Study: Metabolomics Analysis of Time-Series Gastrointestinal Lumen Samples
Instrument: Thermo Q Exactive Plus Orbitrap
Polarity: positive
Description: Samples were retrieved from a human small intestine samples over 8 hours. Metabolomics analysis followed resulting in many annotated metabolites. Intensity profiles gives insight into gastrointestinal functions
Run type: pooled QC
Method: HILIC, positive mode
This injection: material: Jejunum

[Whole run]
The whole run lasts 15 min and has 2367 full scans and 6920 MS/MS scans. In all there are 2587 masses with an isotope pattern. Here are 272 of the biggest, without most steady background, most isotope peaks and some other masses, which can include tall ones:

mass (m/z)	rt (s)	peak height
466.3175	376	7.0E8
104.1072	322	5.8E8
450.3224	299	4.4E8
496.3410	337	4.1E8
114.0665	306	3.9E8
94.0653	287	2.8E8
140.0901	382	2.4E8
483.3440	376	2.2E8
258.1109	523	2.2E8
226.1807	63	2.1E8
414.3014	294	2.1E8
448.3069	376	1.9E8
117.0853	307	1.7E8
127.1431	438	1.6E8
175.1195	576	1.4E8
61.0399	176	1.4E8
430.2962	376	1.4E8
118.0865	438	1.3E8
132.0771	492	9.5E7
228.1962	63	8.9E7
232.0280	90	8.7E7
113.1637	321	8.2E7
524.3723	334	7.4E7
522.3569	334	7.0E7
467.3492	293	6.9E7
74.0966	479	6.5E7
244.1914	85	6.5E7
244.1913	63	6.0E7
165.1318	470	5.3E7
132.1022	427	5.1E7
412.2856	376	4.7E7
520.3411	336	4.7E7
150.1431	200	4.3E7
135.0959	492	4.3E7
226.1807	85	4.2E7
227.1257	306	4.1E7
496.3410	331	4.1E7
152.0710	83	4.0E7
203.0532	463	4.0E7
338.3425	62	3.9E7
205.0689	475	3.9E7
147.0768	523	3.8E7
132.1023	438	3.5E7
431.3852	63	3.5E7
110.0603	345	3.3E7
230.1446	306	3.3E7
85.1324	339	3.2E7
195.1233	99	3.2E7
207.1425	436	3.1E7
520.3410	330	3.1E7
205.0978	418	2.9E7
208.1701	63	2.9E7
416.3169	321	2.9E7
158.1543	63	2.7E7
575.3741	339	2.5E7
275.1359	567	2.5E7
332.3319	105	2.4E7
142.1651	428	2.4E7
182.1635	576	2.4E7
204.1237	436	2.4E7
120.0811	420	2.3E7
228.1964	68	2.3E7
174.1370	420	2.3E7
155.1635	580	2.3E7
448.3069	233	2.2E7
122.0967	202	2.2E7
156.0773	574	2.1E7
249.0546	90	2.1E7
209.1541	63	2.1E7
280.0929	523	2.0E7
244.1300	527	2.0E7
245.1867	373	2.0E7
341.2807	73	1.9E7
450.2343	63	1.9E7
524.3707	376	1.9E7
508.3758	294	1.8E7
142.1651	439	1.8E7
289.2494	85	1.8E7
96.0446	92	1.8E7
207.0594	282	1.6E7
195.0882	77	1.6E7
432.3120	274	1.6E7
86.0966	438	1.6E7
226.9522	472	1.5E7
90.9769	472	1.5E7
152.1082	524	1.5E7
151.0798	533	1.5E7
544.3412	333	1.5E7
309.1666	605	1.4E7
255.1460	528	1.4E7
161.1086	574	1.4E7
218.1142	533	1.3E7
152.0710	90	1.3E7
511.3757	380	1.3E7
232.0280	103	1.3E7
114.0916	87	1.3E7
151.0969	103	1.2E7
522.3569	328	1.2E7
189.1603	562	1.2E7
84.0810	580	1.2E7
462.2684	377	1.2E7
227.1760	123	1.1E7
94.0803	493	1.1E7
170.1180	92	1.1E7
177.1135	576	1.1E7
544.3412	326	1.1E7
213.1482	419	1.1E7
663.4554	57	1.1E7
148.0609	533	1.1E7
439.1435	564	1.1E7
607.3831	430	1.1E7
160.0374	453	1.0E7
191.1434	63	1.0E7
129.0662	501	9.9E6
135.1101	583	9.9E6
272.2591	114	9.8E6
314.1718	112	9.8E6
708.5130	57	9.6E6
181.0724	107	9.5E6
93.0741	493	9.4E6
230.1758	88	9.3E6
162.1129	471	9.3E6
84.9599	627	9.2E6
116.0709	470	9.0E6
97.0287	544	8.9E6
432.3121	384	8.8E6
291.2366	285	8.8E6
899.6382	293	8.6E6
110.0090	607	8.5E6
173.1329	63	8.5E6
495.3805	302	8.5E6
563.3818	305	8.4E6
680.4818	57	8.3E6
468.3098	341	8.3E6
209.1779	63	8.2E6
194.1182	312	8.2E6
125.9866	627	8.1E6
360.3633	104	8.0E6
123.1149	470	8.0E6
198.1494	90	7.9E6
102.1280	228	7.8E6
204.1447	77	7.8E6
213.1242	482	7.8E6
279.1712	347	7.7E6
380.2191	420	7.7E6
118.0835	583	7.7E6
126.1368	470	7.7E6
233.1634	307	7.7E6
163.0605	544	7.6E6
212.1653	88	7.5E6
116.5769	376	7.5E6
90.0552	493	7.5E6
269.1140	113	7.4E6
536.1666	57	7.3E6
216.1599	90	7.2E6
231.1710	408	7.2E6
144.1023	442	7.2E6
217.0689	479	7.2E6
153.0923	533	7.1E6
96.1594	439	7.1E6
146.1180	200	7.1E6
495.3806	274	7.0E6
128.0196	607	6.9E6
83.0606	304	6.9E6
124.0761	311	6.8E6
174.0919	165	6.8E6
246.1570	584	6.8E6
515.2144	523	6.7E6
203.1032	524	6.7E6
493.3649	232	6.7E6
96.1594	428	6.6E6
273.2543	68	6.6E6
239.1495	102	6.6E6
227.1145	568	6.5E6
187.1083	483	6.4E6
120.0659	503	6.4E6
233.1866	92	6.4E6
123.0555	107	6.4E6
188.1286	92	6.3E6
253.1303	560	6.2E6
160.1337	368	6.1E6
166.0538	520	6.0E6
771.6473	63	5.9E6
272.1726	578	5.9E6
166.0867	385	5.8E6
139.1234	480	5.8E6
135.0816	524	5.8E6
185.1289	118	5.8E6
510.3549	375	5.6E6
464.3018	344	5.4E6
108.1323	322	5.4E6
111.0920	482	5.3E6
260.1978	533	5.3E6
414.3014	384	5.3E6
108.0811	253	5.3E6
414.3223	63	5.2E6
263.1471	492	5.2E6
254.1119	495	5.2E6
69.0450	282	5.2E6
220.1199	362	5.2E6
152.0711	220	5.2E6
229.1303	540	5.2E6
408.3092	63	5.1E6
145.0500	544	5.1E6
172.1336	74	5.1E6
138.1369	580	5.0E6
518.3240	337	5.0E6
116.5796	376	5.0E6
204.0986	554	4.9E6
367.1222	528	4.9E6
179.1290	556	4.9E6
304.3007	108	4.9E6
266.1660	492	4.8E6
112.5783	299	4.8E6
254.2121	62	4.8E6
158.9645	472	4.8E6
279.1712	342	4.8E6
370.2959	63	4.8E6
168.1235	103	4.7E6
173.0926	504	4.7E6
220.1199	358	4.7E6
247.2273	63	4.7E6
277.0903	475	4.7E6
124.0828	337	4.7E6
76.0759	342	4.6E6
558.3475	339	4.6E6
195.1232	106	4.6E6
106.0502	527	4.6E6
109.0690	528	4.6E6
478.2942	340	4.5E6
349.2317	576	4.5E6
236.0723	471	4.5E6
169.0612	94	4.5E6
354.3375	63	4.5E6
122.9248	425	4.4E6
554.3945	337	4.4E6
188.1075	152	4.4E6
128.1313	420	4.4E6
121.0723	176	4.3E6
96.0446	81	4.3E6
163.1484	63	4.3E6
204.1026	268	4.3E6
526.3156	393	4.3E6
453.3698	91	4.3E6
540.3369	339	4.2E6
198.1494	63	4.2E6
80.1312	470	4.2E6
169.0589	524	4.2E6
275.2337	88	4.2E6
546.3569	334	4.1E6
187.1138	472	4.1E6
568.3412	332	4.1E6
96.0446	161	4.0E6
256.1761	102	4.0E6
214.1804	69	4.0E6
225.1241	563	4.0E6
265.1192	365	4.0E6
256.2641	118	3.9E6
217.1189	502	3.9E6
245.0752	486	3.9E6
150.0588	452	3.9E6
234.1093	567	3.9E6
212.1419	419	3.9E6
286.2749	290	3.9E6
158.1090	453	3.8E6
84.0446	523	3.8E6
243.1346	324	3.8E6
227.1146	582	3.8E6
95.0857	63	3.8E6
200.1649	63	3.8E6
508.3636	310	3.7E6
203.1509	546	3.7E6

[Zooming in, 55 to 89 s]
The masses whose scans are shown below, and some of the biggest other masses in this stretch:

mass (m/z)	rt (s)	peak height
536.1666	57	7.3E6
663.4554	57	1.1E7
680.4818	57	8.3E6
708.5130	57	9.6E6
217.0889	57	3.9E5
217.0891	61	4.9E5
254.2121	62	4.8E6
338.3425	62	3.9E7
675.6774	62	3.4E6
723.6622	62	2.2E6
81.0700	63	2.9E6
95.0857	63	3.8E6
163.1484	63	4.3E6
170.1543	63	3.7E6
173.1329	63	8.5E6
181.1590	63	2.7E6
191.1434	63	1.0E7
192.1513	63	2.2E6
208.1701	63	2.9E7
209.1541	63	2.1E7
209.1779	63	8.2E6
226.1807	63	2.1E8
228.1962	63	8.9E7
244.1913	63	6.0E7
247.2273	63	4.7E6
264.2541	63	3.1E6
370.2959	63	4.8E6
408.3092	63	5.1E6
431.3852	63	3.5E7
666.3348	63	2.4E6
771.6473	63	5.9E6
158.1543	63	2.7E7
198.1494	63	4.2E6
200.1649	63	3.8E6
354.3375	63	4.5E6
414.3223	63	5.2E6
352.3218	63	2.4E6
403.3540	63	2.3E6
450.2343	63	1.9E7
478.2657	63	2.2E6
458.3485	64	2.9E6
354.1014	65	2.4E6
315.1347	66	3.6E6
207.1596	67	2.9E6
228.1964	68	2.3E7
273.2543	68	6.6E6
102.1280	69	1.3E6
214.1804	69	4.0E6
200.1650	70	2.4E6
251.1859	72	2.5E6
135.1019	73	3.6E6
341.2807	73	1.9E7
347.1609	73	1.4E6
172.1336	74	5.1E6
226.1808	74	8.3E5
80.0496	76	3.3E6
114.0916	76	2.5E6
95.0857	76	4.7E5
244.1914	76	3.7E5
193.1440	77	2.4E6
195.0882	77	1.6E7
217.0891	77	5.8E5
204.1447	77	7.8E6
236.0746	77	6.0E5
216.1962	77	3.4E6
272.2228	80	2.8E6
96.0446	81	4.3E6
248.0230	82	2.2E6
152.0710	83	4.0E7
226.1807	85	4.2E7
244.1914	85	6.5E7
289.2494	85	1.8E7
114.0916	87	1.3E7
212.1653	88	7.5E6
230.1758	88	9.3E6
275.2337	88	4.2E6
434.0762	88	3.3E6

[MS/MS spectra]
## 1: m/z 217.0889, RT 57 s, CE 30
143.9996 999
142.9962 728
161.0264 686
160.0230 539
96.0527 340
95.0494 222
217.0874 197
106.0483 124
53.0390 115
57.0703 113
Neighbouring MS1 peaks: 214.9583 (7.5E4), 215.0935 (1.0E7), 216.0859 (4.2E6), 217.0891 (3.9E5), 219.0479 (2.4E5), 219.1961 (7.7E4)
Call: Reads as magnesium adduct ion (MgC4H16N3O4Na+).

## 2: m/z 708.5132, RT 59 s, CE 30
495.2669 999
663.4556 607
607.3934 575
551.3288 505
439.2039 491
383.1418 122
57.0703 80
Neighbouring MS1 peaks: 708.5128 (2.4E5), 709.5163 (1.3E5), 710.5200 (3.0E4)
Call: Formula candidates: C44H71NO4P+, score 0.17. Mass differences fit C2H7N to 663.4556. Fragments with one fitting formula: 57.0703 C4H9+.

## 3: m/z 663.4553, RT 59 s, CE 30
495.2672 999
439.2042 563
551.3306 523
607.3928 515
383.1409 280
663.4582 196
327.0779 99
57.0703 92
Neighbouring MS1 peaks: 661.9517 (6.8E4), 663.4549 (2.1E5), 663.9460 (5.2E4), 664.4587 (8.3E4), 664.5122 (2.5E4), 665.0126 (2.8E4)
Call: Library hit: Tris(2,4-di-tert-butylphenyl)phosphate; C42H63O4P; [M+H]+; CC(C)(C)c1ccc(OP(=O)(Oc2ccc(C(C)(C)C)cc2C(C)(C)C)Oc2ccc(C(C)(C)C)cc2C(C)(C)C)c(C(C)(C)C)c1.
Peaks:
383.1409 C22H24O4P+
439.2042 C26H32O4P+
495.2672 C30H40O4P+
551.3306 C34H48O4P+
607.3928 C38H56O4P+ (loss of C4H8)
663.4582 C42H64O4P+ precursor

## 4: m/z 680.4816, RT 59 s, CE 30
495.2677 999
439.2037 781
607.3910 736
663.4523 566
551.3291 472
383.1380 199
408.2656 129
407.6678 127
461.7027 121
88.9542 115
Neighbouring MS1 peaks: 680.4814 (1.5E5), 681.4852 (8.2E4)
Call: Appears at about the same time as scan 3, and the two masses fit one molecule, C42H63O4P, as [M+H]+ there and [M+NH4]+ here. [M+NH4]+ of C42H63O4P, probably Tris(2,4-di-tert-butylphenyl)phosphate, CC(C)(C)c1ccc(OP(=O)(Oc2ccc(C(C)(C)C)cc2C(C)(C)C)Oc2ccc(C(C)(C)C)cc2C(C)(C)C)c(C(C)(C)C)c1. Likely class: Organic phosphoric acids and derivatives.
Chance of each structure for C42H63O4P [M+NH4]+:
Tris(2,4-di-tert-butylphenyl)phosphate, CC(C)(C)c1ccc(OP(=O)(Oc2ccc(C(C)(C)C)cc2C(C)(C)C)Oc2ccc(C(C)(C)C)cc2C(C)(C)C)c(C(C)(C)C)c1 (0.82)
none of these (0.18)
Peaks:
439.2037 C26H32O4P+
495.2677 C30H40O4P+
551.3291 C34H48O4P+
607.3910 C38H56O4P+ (loss of C4H11N)

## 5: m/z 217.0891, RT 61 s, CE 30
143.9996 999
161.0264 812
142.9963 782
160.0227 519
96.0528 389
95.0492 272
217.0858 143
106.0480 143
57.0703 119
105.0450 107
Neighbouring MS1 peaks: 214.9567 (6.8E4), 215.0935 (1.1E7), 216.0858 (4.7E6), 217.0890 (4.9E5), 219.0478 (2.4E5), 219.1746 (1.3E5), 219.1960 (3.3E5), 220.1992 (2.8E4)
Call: Reads as magnesium adduct ion (MgC4H16N3O4Na+).

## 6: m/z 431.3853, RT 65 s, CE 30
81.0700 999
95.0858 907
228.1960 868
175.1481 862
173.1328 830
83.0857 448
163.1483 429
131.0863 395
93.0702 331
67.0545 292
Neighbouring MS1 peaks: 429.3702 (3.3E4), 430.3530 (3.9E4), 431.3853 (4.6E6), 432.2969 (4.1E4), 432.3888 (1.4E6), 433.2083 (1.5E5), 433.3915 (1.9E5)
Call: Tentative composition C24H51N2O4+. A better scan would help confirm this.
Peaks:
67.0545 C5H7+
81.0700 C6H9+
83.0857 C6H11+
93.0702 C7H9+
95.0858 C7H11+
131.0863 C10H11+
163.1483 C12H19+
173.1328 C13H17+
175.1481 C13H19+
228.1960 C13H26NO2+

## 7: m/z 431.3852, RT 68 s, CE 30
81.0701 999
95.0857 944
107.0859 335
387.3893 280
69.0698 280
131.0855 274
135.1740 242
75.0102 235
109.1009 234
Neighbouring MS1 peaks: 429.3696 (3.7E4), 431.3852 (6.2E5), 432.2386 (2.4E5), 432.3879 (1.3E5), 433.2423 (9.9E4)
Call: Tentative composition C24H51N2O4+. A better scan would help confirm this.
Peaks:
69.0698 C5H9+
81.0701 C6H9+
95.0857 C7H11+
107.0859 C8H11+
109.1009 C8H13+
131.0855 C10H11+

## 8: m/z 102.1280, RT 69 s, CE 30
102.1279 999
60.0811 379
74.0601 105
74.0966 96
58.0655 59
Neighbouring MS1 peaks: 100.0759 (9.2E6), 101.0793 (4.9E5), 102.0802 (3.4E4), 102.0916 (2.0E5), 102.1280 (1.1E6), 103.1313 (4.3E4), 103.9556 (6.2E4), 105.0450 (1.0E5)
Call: The ion is C6H16N+.
Peaks:
58.0655 C3H8N+ (loss of C3H8)
60.0811 C3H10N+ (loss of C3H6)
74.0966 C4H12N+ (loss of C2H4)
102.1279 C6H16N+ precursor

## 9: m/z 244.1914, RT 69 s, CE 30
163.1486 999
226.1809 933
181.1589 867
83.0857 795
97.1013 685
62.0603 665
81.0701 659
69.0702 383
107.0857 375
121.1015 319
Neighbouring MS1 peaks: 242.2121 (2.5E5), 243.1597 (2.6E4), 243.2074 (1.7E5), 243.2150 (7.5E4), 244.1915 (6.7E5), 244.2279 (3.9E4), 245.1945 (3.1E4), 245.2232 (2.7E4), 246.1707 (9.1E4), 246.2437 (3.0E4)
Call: The ion is C13H26NO3+. Likely class: Fatty Acyls.
Peaks:
62.0603 C2H8NO+
69.0702 C5H9+
81.0701 C6H9+
83.0857 C6H11+
97.1013 C7H13+
107.0857 C8H11+
121.1015 C9H13+
163.1486 C12H19+
181.1589 C12H21O+ (loss of CH5NO2)
226.1809 C13H24NO2+ (loss of H2O)

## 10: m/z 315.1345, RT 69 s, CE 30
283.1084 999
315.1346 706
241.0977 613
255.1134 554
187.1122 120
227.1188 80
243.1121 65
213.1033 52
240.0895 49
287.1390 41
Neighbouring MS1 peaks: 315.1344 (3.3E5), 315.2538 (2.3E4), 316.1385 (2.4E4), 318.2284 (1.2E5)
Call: The ion is C17H19N2O4+.
Peaks:
187.1122 C13H15O+
213.1033 C13H13N2O+
227.1188 C14H15N2O+ (loss of C3H4O3)
241.0977 C14H13N2O2+ (loss of C3H6O2)
255.1134 C15H15N2O2+ (loss of C2H4O2)
283.1084 C16H15N2O3+ (loss of CH4O)
287.1390 C16H19N2O3+ (loss of CO)
315.1346 C17H19N2O4+ precursor

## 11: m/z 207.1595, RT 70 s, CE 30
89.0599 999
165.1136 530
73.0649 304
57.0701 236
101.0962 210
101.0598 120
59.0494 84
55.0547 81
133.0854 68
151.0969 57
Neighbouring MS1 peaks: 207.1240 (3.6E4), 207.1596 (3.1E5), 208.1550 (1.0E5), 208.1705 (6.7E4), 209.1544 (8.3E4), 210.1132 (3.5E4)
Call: [M+H]+ of C10H22O4, probably Triethylene glycol monobutyl ether, CCCCOCCOCCOCCO.
Chance of each structure for C10H22O4 [M+H]+:
Triethylene glycol monobutyl ether, CCCCOCCOCCOCCO (0.71)
none of these (0.29)
Peaks:
55.0547 C4H7+
57.0701 C4H9+
59.0494 C3H7O+
73.0649 C4H9O+
89.0599 C4H9O2+
101.0598 C5H9O2+
101.0962 C6H13O+
133.0854 C6H13O3+ (loss of C4H10O)
151.0969 C6H15O4+ (loss of C4H8)
165.1136 C7H17O4+ (loss of C3H6)

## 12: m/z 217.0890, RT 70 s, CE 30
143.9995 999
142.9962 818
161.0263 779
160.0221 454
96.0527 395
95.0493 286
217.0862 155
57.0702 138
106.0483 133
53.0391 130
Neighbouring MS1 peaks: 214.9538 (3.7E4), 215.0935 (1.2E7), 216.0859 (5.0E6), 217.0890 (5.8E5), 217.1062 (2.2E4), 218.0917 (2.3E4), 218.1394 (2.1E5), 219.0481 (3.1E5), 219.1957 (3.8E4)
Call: Reads as magnesium adduct ion (MgC4H16N3O4Na+).

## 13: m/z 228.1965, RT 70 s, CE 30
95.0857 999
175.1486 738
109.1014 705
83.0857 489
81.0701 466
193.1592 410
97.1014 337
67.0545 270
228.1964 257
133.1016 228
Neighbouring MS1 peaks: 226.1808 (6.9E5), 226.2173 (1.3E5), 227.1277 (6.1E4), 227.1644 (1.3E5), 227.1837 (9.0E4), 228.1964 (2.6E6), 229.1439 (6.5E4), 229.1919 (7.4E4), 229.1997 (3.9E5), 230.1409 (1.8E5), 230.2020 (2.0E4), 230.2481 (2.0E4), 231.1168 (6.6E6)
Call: The ion is C13H26NO2+. Likely class: Fatty Acyls.
Peaks:
67.0545 C5H7+
81.0701 C6H9+
83.0857 C6H11+
95.0857 C7H11+
97.1014 C7H13+
109.1014 C8H13+
133.1016 C10H13+
175.1486 C13H19+ (loss of 2 H2O + NH3)
193.1592 C13H21O+ (loss of H2O + NH3)
228.1964 C13H26NO2+ precursor

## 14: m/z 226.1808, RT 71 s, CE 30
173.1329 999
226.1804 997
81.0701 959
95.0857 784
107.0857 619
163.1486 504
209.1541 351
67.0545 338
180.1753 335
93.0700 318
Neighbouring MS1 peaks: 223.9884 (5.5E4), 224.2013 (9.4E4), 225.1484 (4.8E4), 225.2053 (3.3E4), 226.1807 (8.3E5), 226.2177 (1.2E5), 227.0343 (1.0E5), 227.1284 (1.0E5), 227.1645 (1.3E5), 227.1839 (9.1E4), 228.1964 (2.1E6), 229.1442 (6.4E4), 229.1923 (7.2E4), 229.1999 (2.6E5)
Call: The ion is C13H24NO2+.
Peaks:
67.0545 C5H7+
81.0701 C6H9+
93.0700 C7H9+
95.0857 C7H11+
107.0857 C8H11+
163.1486 C12H19+ (loss of CH5NO2)
173.1329 C13H17+ (loss of 2 H2O + NH3)
180.1753 C12H22N+ (loss of CH2O2)
209.1541 C13H21O2+ (loss of NH3)
226.1804 C13H24NO2+ precursor

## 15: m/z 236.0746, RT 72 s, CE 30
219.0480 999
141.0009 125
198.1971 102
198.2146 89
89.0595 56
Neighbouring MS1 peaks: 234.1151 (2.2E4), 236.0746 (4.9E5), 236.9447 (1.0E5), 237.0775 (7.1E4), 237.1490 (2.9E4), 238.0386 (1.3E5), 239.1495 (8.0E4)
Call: The ion is C12H14NO2S+.
Peaks:
141.0009 C6H5O2S+ (loss of C6H9N)
219.0480 C12H11O2S+ (loss of NH3)

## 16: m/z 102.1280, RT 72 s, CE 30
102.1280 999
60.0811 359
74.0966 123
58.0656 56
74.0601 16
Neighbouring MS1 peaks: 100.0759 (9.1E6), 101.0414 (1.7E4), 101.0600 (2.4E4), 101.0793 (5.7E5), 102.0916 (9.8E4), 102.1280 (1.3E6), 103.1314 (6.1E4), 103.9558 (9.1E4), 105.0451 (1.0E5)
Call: The ion is C6H16N+. Likely class: Organonitrogen compounds.
Peaks:
58.0656 C3H8N+ (loss of C3H8)
60.0811 C3H10N+ (loss of C3H6)
74.0966 C4H12N+ (loss of C2H4)
102.1280 C6H16N+ precursor

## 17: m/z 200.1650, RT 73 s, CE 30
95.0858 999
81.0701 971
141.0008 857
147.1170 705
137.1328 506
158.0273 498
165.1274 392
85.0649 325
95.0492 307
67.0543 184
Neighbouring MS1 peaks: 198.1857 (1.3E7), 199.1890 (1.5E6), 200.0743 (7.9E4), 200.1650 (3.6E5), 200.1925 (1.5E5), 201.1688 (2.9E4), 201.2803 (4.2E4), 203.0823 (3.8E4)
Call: The ion is C11H22NO2+.
Peaks:
67.0543 C5H7+
81.0701 C6H9+
85.0649 C5H9O+
95.0492 C6H7O+
95.0858 C7H11+
137.1328 C10H17+ (loss of CH5NO2)
147.1170 C11H15+ (loss of 2 H2O + NH3)
165.1274 C11H17O+ (loss of H2O + NH3)

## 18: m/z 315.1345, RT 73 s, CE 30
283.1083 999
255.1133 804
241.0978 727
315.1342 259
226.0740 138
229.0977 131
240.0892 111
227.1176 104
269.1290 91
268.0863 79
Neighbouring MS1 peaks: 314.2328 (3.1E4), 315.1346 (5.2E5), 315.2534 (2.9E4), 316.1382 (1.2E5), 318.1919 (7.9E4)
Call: The ion is C17H19N2O4+.
Peaks:
226.0740 C13H10N2O2+•
227.1176 C14H15N2O+ (loss of C3H4O3)
229.0977 C13H13N2O2+ (loss of C4H6O2)
240.0892 C14H12N2O2+•
241.0978 C14H13N2O2+ (loss of C3H6O2)
255.1133 C15H15N2O2+ (loss of C2H4O2)
269.1290 C16H17N2O2+ (loss of CH2O2)
283.1083 C16H15N2O3+ (loss of CH4O)
315.1342 C17H19N2O4+ precursor

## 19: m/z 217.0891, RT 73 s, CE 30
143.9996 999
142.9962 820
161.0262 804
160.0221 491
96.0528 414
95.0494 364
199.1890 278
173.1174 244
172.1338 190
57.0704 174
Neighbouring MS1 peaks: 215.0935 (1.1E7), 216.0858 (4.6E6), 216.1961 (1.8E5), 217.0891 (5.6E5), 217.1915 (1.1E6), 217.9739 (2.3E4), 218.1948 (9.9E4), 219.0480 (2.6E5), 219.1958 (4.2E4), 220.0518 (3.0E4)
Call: Reads as magnesium adduct ion (MgC4H16N3O4Na+). The spectrum may be mixed.

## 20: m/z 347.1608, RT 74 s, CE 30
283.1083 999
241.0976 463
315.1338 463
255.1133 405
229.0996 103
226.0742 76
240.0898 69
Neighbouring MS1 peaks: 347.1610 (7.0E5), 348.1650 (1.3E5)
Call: C18H23N2O5+; most likely C18H22N2O5 as [M+H]+. No structure assigned.
Peaks:
241.0976 C14H13N2O2+
255.1133 C15H15N2O2+ (loss of C3H8O3)
283.1083 C16H15N2O3+

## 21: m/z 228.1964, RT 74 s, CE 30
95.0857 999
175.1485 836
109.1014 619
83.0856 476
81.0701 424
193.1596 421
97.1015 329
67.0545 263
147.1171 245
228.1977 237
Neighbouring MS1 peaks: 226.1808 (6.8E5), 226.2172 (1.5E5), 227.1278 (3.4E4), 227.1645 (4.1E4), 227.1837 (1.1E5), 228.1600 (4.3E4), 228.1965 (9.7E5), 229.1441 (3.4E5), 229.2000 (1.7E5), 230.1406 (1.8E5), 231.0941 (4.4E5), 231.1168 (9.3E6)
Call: The ion is C13H26NO2+. Likely class: Fatty Acyls.
Peaks:
67.0545 C5H7+
81.0701 C6H9+
83.0856 C6H11+
95.0857 C7H11+
97.1015 C7H13+
109.1014 C8H13+
147.1171 C11H15+
175.1485 C13H19+ (loss of 2 H2O + NH3)
193.1596 C13H21O+ (loss of H2O + NH3)
228.1977 C13H26NO2+ precursor

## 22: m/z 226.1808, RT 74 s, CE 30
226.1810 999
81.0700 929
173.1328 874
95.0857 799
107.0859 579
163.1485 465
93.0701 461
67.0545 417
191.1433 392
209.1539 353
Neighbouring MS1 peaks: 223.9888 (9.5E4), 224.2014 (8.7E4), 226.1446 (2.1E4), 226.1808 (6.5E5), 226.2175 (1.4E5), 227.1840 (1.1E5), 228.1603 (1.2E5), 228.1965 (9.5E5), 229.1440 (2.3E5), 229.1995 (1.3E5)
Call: The ion is C13H24NO2+.
Peaks:
67.0545 C5H7+
81.0700 C6H9+
93.0701 C7H9+
95.0857 C7H11+
107.0859 C8H11+
163.1485 C12H19+ (loss of CH5NO2)
173.1328 C13H17+ (loss of 2 H2O + NH3)
191.1433 C13H19O+ (loss of H2O + NH3)
209.1539 C13H21O2+ (loss of NH3)
226.1810 C13H24NO2+ precursor

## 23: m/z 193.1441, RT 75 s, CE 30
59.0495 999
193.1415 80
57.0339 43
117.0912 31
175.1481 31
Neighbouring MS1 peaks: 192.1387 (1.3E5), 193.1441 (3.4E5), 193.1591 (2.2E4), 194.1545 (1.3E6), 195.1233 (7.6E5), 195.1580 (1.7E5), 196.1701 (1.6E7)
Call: C9H21O4+; most likely C9H20O4 as [M+H]+. No structure assigned. Likely class: Organooxygen compounds.
Chance of each structure for C9H20O4 [M+H]+:
3-[3-(3-hydroxypropoxy)propoxy]propan-1-ol, OCCCOCCCOCCCO (0.08)
2-[2-(2-hydroxypropoxy)propoxy]propan-1-ol, CC(O)COC(C)COC(C)CO (0.07)
none of these (0.85)
Peaks:
57.0339 C3H5O+
59.0495 C3H7O+

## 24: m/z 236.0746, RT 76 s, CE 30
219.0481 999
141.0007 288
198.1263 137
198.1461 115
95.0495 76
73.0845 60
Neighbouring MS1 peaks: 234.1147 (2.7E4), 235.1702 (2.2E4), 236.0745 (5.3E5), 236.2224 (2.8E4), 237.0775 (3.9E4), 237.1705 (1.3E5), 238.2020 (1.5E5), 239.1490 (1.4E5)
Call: Best structure, with high confidence: Diphenylsulfone, O=S(=O)(c1ccccc1)c1ccccc1 (C12H10O2S, [M+NH4]+). Likely class: Benzene and substituted derivatives.
Chance of each structure for C12H10O2S [M+NH4]+:
Diphenylsulfone, O=S(=O)(c1ccccc1)c1ccccc1 (0.94)
none of these (0.06)
Peaks:
95.0495 C6H7O+
141.0007 C6H5O2S+ (loss of C6H9N)
219.0481 C12H11O2S+ (loss of NH3)

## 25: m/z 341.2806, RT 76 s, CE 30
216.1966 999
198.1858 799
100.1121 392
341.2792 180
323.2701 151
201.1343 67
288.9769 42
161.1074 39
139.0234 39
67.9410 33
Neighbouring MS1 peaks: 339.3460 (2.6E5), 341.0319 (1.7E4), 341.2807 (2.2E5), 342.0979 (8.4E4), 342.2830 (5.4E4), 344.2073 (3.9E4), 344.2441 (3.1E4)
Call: CUDA (internal standard), O=C(O)CCCCCCCCCCCNC(=O)NC1CCCCC1 or a close isomer (C19H36N2O3, [M+H]+). Likely class: Fatty Acyls.
Peaks:
100.1121 C6H14N+
198.1858 C12H24NO+
216.1966 C12H26NO2+
323.2701 C19H35N2O2+ (loss of H2O)
341.2792 C19H37N2O3+ precursor

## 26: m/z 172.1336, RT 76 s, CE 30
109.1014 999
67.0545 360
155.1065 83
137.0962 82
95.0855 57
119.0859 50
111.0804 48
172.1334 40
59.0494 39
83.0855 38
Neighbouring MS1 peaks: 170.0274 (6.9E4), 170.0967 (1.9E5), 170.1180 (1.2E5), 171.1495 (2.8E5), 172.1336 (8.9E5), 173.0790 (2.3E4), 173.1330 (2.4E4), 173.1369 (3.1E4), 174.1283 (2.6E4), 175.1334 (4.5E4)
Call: The ion is C9H18NO2+.
Peaks:
67.0545 C5H7+
95.0855 C7H11+ (loss of C2H7NO2)
109.1014 C8H13+ (loss of CH5NO2)
111.0804 C7H11O+ (loss of C2H7NO)
119.0859 C9H11+ (loss of 2 H2O + NH3)
137.0962 C9H13O+ (loss of H2O + NH3)
155.1065 C9H15O2+ (loss of NH3)
172.1334 C9H18NO2+ precursor

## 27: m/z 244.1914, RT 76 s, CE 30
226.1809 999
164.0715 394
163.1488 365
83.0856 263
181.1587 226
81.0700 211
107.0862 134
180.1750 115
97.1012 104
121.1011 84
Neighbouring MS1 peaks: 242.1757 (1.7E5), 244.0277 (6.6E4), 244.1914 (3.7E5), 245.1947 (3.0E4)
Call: C13H26NO3+; most likely C13H25NO3 as [M+H]+. No structure assigned. Likely class: Fatty Acyls.
Chance of each structure for C13H25NO3 [M+H]+:
12-formamidododecanoic acid, O=CNCCCCCCCCCCCC(=O)O (0.16)
N-Undecanoylglycine, CCCCCCCCCCC(=O)NCC(=O)O (0.09)
13-amino-13-oxotridecanoic acid, NC(=O)CCCCCCCCCCCC(=O)O (in silico) (0.03)
none of these (0.72)
Peaks:
81.0700 C6H9+
83.0856 C6H11+
97.1012 C7H13+
107.0862 C8H11+
121.1011 C9H13+
163.1488 C12H19+
180.1750 C12H22N+ (loss of CH2O2 + H2O)
181.1587 C12H21O+ (loss of CH5NO2)
226.1809 C13H24NO2+ (loss of H2O)

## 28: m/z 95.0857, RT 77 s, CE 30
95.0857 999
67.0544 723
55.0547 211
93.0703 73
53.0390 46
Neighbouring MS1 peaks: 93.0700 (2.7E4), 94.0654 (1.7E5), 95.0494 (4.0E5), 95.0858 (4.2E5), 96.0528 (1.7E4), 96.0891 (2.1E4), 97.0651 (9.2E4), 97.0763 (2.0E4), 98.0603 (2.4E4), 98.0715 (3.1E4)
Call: The ion is C7H11+.
Peaks:
53.0390 C4H5+ (loss of C3H6)
55.0547 C4H7+ (loss of C3H4)
67.0544 C5H7+ (loss of C2H4)
95.0857 C7H11+ precursor

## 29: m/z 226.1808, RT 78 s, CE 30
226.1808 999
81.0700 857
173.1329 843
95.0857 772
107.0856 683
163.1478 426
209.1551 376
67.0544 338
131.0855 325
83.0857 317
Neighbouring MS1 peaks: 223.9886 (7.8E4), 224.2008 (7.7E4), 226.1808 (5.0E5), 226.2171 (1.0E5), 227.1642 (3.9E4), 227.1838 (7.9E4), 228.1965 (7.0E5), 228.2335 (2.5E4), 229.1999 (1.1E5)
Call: The ion is C13H24NO2+.
Peaks:
67.0544 C5H7+
81.0700 C6H9+
83.0857 C6H11+
95.0857 C7H11+
107.0856 C8H11+
131.0855 C10H11+
163.1478 C12H19+ (loss of CH5NO2)
173.1329 C13H17+ (loss of 2 H2O + NH3)
209.1551 C13H21O2+ (loss of NH3)
226.1808 C13H24NO2+ precursor

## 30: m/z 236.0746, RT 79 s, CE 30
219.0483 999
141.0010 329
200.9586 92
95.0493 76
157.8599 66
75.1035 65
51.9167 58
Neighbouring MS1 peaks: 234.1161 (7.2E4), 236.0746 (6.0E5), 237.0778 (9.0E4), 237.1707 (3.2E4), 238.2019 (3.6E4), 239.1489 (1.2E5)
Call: Best structure, with high confidence: Diphenylsulfone, O=S(=O)(c1ccccc1)c1ccccc1 (C12H10O2S, [M+NH4]+). Likely class: Benzene and substituted derivatives.
Chance of each structure for C12H10O2S [M+NH4]+:
Diphenylsulfone, O=S(=O)(c1ccccc1)c1ccccc1 (0.94)
none of these (0.06)
Peaks:
95.0493 C6H7O+
141.0010 C6H5O2S+ (loss of C6H9N)
219.0483 C12H11O2S+ (loss of NH3)

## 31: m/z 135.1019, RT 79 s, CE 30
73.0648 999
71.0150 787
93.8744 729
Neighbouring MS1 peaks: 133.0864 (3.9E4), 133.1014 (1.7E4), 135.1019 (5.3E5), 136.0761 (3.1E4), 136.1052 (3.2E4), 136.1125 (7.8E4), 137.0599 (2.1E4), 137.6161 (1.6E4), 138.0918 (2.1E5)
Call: C6H15O3+; most likely C6H14O3 as [M+H]+. No structure assigned.

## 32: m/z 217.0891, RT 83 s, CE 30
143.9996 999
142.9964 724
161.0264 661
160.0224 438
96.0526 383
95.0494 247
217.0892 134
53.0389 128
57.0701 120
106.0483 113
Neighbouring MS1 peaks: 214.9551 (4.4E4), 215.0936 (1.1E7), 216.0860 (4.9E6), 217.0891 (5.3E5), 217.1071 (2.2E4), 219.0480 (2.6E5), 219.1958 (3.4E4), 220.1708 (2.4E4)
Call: Reads as magnesium adduct ion (MgC4H16N3O4Na+).

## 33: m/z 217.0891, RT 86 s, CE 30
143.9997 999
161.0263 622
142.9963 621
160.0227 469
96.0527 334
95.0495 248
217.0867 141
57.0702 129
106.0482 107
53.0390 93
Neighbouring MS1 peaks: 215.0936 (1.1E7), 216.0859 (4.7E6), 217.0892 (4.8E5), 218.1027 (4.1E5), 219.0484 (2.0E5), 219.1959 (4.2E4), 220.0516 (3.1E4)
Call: Reads as magnesium adduct ion (MgC4H16N3O4Na+).

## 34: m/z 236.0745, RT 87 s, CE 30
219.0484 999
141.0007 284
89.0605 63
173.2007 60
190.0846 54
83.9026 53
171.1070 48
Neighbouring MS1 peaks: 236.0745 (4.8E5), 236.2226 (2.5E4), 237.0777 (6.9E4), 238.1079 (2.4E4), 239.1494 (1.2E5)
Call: [M+NH4]+ of C12H10O2S, probably Diphenylsulfone, O=S(=O)(c1ccccc1)c1ccccc1.
Chance of each structure for C12H10O2S [M+NH4]+:
Diphenylsulfone, O=S(=O)(c1ccccc1)c1ccccc1 (0.87)
none of these (0.13)
Peaks:
141.0007 C6H5O2S+ (loss of C6H9N)
219.0484 C12H11O2S+ (loss of NH3)

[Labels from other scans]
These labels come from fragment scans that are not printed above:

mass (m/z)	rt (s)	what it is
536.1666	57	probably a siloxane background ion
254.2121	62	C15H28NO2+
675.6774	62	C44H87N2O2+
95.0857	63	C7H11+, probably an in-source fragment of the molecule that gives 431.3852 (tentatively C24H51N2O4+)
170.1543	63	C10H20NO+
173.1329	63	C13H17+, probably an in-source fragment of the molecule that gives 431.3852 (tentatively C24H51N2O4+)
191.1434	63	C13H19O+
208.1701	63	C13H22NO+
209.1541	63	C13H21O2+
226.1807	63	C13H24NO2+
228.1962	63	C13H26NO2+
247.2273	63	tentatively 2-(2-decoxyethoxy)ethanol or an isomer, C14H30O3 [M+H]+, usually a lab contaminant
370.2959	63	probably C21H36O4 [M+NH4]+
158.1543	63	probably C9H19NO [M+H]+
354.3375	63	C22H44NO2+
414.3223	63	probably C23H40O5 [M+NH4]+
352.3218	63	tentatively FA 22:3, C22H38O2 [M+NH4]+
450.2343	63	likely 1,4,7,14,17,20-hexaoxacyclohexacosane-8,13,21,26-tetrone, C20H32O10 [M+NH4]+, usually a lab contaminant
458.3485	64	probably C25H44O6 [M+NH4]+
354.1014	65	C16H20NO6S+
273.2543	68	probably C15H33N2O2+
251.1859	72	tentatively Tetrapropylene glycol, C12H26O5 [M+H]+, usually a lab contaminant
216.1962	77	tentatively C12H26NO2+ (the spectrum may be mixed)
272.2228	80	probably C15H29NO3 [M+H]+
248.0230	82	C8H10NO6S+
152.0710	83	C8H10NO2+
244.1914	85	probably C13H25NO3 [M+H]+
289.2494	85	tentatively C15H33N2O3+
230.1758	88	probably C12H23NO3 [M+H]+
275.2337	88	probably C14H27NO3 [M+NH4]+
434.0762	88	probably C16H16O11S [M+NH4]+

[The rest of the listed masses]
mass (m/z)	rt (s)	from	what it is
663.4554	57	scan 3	putatively Tris(2,4-di-tert-butylphenyl)phosphate, C42H63O4P [M+H]+, usually a lab contaminant
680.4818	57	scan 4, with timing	probably [M+NH4]+ of the molecule that gives 663.4554 (putatively Tris(2,4-di-tert-butylphenyl)phosphate), usually a lab contaminant
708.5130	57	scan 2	unknown
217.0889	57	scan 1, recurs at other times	probably a magnesium adduct ion (perhaps background, or a peak's tail)
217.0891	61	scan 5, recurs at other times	probably a magnesium adduct ion (perhaps background, or a peak's tail)
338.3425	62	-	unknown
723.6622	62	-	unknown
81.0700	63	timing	probably an in-source fragment of the molecule that gives 244.1913 (C13H26NO3+)
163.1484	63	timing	probably an in-source fragment of the molecule that gives 244.1913 (C13H26NO3+)
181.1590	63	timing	probably an in-source fragment of the molecule that gives 244.1913 (C13H26NO3+)
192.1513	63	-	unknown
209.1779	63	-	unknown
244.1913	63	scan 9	C13H26NO3+
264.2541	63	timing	probably [M+NH4]+ of the molecule that gives 247.2273 (tentatively 2-(2-decoxyethoxy)ethanol or an isomer), usually a lab contaminant
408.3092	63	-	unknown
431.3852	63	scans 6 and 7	tentatively C24H51N2O4+
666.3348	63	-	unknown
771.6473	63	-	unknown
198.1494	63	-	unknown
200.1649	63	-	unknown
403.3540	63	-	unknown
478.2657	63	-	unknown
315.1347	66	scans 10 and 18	C17H19N2O4+
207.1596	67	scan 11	likely Triethylene glycol monobutyl ether, C10H22O4 [M+H]+, usually a lab contaminant
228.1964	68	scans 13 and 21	C13H26NO2+
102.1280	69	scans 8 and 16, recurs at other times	C6H16N+ (perhaps background, or a peak's tail)
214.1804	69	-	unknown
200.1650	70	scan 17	C11H22NO2+
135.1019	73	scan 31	probably C6H14O3 [M+H]+
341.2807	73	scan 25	CUDA (internal standard) or an isomer, C19H36N2O3 [M+H]+, often an added standard
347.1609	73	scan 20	probably C18H22N2O5 [M+H]+
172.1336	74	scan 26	C9H18NO2+
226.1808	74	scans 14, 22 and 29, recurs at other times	C13H24NO2+ (perhaps background, or a peak's tail)
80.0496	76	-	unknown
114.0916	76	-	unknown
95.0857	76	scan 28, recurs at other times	C7H11+ (perhaps background, or a peak's tail)
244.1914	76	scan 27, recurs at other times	probably C13H25NO3 [M+H]+ (perhaps background, or a peak's tail)
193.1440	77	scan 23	probably C9H20O4 [M+H]+
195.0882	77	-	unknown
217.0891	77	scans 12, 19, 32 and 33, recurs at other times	probably a magnesium adduct ion (perhaps background, or a peak's tail)
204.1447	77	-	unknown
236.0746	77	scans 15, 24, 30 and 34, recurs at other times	Diphenylsulfone, C12H10O2S [M+NH4]+, usually a lab contaminant (perhaps background, or a peak's tail)
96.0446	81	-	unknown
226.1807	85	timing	probably [M+H-H2O]+ of the molecule that gives 244.1914 (C13H25NO3)
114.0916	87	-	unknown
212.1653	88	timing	probably [M+H-H2O]+ of the molecule that gives 230.1758 (C12H23NO3)

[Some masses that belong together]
- At 57 s, 2 masses probably come from one molecule, putatively Tris(2,4-di-tert-butylphenyl)phosphate (C42H63O4P), usually a lab contaminant: 663.4554 [M+H]+ and 680.4818 [M+NH4]+.
- At 63 s, 2 masses probably come from one molecule, tentatively 2-(2-decoxyethoxy)ethanol or an isomer (C14H30O3), usually a lab contaminant: 247.2273 [M+H]+ and 264.2541 [M+NH4]+.
- At 85 s, 2 masses probably come from one molecule, C13H25NO3: 244.1914 [M+H]+ and 226.1807 [M+H-H2O]+.
- At 88 s, 2 masses probably come from one molecule, C12H23NO3: 230.1758 [M+H]+ and 212.1653 [M+H-H2O]+.